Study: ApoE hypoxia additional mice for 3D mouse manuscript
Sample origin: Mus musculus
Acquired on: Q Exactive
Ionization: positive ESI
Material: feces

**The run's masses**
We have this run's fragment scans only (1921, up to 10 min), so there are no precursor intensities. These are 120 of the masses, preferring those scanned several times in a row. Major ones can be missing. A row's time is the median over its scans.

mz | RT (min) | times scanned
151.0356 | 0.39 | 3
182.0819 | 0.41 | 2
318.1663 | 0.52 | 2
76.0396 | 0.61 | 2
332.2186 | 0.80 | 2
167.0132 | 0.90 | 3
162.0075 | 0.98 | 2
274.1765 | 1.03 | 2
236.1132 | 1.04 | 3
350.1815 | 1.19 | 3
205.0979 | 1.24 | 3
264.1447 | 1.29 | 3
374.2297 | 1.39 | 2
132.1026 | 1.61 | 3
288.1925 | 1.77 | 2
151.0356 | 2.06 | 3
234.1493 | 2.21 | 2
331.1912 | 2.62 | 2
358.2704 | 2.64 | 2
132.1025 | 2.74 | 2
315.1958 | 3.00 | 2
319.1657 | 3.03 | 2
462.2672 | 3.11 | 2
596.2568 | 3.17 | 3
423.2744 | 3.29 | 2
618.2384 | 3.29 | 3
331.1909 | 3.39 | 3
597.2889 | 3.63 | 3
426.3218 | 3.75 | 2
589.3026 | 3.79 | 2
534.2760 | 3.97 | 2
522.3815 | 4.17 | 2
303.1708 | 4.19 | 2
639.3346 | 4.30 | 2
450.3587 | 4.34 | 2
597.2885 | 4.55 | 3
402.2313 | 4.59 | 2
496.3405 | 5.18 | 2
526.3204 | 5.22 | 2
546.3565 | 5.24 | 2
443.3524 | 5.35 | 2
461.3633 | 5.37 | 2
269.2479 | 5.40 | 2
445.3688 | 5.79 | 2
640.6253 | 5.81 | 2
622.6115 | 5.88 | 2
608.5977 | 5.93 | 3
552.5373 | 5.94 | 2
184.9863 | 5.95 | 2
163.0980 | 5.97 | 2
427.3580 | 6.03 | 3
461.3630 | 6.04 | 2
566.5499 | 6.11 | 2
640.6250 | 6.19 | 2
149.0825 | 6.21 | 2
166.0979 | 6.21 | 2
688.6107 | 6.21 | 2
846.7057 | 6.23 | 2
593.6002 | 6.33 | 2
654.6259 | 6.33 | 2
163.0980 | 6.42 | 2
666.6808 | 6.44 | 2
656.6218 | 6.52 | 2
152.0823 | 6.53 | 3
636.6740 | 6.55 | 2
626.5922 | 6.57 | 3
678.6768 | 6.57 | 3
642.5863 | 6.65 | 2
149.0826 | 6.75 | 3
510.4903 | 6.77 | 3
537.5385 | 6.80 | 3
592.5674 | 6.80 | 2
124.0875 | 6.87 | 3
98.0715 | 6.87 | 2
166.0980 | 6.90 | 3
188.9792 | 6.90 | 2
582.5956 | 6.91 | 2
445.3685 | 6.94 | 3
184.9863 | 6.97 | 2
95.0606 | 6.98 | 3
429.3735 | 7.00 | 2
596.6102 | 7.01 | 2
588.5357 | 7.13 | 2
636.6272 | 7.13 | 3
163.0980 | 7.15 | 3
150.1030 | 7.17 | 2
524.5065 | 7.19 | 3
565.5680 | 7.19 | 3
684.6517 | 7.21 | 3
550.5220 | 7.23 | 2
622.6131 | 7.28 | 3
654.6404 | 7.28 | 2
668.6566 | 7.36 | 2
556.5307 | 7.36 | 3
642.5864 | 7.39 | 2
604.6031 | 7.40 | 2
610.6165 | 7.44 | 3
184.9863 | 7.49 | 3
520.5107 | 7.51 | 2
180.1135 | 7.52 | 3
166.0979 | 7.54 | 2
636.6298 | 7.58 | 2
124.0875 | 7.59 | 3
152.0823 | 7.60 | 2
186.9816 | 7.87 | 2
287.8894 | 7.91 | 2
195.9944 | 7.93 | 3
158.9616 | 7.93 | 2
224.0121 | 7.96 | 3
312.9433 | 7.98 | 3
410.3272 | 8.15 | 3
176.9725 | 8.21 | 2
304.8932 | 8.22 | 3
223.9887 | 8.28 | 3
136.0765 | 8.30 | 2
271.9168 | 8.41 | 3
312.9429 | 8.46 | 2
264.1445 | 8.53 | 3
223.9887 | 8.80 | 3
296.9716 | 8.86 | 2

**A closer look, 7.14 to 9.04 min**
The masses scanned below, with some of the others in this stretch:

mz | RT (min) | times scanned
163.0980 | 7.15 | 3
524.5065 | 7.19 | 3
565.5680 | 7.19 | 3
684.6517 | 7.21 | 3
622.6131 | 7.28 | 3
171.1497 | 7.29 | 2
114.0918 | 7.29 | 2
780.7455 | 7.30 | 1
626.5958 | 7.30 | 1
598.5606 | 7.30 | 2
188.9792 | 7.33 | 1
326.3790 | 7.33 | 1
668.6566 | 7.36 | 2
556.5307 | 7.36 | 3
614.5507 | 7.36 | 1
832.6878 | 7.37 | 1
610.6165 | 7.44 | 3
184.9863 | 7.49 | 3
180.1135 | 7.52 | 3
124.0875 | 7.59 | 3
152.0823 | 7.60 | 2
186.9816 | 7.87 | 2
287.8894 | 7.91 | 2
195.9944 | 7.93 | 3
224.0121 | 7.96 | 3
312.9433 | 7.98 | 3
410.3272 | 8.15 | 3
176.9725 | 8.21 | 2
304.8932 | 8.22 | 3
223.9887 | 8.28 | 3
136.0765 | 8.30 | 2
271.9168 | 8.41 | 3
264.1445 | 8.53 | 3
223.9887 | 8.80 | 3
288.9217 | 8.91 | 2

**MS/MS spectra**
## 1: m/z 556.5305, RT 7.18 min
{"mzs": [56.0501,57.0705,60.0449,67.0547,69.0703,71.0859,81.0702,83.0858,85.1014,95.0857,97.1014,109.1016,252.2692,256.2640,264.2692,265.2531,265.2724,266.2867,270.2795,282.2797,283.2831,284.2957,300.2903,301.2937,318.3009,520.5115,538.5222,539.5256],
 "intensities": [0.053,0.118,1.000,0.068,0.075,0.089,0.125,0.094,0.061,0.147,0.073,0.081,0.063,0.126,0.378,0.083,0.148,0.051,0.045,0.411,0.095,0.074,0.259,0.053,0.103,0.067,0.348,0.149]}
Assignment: Losses from the precursor: H2O to 538.5222. Probably Cer 34:0;O3, C34H69NO4, as [M+H]+.

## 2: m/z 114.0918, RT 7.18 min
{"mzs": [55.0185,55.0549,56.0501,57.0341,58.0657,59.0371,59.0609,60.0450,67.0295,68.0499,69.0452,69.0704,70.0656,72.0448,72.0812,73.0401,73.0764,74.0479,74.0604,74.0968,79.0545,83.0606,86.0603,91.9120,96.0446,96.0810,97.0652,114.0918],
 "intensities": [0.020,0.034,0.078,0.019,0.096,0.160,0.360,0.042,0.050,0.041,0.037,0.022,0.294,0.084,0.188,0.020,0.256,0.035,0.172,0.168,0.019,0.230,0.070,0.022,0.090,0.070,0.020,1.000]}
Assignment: Losses from the precursor: H2O to 96.0810, C2H4 to 86.0603, C2H2O to 72.0812, C3H6 to 72.0448. C6H12NO+; most likely C6H11NO as [M+H]+. No structure assigned.
Possible structures for C6H11NO [M+H]+ (probability): Caprolactam, OC1=NCCCCC1, p=0.48 | 3-iminohexan-2-one, CCCC(=N)C(C)=O, p=0.06 | none of these, p=0.46

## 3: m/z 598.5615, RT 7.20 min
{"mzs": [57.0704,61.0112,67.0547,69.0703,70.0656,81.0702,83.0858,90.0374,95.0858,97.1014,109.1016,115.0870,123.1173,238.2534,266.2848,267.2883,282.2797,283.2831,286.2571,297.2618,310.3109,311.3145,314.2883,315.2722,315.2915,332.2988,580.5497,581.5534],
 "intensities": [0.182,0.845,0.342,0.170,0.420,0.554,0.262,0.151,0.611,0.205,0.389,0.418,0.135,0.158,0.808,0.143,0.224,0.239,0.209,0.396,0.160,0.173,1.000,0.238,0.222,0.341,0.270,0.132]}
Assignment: Tentative composition C37H76NO2S+.

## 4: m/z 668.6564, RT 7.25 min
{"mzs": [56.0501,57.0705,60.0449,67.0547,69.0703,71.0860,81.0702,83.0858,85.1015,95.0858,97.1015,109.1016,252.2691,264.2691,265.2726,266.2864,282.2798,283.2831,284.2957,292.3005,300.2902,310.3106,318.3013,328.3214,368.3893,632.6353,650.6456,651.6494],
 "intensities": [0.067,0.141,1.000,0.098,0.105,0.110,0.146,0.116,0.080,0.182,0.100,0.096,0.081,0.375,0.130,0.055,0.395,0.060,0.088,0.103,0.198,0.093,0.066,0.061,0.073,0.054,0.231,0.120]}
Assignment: Losses from the precursor: H2O to 650.6456. Probably Cer 42:0;O3, C42H85NO4, as [M+H]+.

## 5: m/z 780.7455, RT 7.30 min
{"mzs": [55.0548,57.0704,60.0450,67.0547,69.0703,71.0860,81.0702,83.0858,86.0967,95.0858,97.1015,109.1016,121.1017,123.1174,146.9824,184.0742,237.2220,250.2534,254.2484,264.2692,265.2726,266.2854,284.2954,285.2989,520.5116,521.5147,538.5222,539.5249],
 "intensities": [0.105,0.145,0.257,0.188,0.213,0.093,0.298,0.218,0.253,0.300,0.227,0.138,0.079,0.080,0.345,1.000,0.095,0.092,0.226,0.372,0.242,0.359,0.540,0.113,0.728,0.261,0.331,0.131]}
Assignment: Low-mass fragments fit 97.1015 C7H13+, 95.0858 C7H11+, 86.0967 C5H12N+, 81.0702 C6H9+, 60.0450 C2H6NO+. No confident formula. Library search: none.

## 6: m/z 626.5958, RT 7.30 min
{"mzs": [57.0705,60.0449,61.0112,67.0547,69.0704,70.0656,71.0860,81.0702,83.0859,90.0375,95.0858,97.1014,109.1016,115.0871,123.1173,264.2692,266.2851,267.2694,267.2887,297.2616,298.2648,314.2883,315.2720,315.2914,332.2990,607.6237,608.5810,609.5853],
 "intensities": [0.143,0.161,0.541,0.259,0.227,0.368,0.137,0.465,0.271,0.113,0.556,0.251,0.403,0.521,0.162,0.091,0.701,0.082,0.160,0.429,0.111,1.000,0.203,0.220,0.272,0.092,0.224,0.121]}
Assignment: Low-mass fragments fit 115.0871 C5H11N2O+, 109.1016 C8H13+, 95.0858 C7H11+, 81.0702 C6H9+, 70.0656 C4H8N+. Often a marker: 70.0656 (proline immonium); isomers are possible. No confident formula. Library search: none.

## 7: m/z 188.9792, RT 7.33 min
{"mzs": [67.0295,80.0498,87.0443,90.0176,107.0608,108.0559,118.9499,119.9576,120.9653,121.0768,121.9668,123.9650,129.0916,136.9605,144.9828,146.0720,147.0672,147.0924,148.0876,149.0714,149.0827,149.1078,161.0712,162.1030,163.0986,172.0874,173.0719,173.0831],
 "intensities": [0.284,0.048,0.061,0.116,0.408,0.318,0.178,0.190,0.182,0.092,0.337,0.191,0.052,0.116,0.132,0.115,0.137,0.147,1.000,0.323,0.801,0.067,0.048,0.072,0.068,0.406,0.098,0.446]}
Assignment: No confident formula. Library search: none.

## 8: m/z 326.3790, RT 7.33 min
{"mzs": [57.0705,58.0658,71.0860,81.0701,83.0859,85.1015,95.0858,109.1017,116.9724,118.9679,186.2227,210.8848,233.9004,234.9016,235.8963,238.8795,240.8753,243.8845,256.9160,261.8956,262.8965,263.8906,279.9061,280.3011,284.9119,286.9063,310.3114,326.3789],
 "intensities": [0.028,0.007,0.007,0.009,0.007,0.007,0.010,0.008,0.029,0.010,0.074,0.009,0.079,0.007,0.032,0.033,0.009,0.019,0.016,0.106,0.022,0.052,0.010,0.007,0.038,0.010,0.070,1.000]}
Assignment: Assigned ions: 186.2227 C12H28N+, 57.0705 C4H9+. Tentative composition C22H48N+.

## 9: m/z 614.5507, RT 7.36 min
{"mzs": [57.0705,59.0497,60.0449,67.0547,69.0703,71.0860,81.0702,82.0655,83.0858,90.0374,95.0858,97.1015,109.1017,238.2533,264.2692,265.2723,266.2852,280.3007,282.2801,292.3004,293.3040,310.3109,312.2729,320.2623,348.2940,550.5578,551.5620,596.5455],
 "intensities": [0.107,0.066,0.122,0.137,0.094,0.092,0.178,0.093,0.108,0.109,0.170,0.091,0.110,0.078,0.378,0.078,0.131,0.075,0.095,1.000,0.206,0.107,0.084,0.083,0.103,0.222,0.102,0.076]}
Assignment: Low-mass fragments fit 109.1017 C8H13+, 95.0858 C7H11+, 81.0702 C6H9+, 67.0547 C5H7+, 60.0449 C2H6NO+. Tentative formulas, best first: C40H72NO3+, score 0.74. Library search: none.

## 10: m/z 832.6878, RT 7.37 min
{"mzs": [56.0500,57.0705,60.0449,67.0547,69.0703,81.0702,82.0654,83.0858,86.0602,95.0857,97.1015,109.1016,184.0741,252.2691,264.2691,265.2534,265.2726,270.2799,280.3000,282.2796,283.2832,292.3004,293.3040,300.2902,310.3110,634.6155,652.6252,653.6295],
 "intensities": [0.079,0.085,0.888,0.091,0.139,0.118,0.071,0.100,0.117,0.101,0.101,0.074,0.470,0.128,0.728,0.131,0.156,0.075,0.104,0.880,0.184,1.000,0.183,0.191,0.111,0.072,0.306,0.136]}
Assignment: Losses from the precursor: C6H12O6 to 652.6252. Low-mass fragments fit 95.0857 C7H11+, 86.0602 C4H8NO+, 81.0702 C6H9+, 69.0703 C5H9+, 60.0449 C2H6NO+. No confident formula. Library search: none.

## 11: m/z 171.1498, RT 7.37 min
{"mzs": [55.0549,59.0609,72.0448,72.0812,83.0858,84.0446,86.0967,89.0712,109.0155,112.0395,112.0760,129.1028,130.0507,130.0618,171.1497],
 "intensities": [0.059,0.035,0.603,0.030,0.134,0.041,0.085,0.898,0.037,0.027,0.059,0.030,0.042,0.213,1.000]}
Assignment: C9H19N2O+; most likely C9H18N2O as [M+H]+. No structure assigned.
Possible structures for C9H18N2O [M+H]+ (probability): 3-Cyclohexyl-1,1-dimethylurea, CN(C)C(=O)NC1CCCCC1, p=0.27 | none of these, p=0.73

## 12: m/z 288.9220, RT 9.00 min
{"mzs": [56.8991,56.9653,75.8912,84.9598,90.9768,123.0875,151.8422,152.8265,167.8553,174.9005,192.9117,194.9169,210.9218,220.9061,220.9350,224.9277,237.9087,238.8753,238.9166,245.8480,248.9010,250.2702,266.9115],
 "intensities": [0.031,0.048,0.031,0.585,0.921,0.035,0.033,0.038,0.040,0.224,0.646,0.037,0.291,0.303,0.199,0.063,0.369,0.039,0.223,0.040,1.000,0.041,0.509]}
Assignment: Reads as inorganic or metal-containing ion.

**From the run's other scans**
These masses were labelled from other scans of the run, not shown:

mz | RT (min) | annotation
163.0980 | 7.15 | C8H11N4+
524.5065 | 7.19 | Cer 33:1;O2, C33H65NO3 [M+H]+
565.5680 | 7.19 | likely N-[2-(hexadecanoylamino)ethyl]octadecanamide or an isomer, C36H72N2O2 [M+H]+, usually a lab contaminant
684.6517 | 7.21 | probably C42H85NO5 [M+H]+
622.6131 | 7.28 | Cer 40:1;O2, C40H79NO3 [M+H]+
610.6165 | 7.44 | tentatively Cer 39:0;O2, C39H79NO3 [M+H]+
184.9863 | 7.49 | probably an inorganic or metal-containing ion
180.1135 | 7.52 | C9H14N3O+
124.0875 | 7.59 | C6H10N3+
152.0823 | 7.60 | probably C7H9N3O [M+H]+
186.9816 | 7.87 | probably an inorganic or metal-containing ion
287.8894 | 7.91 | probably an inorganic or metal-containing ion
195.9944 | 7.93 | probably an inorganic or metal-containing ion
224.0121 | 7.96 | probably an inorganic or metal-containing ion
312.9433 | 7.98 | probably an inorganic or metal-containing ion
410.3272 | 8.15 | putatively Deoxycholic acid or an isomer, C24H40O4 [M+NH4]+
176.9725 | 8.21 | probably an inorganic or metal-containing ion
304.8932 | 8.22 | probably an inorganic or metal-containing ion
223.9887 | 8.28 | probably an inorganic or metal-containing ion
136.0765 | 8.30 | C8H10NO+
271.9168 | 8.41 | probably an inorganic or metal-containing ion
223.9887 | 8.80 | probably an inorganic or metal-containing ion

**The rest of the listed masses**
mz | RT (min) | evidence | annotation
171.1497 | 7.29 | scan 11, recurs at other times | probably C9H18N2O [M+H]+ (perhaps background, or a peak's tail)
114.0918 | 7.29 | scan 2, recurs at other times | probably C6H11NO [M+H]+ (perhaps background, or a peak's tail)
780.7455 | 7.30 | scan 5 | no label
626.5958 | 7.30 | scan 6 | no label
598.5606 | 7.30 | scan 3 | tentatively C37H76NO2S+
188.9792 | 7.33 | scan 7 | no label
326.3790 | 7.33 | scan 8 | tentatively C22H48N+
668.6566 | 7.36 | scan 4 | likely Cer 42:0;O3, C42H85NO4 [M+H]+
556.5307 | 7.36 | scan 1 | likely Cer 34:0;O3, C34H69NO4 [M+H]+
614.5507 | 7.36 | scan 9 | no label
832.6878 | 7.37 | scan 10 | no label
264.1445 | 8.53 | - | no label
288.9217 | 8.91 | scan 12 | probably an inorganic or metal-containing ion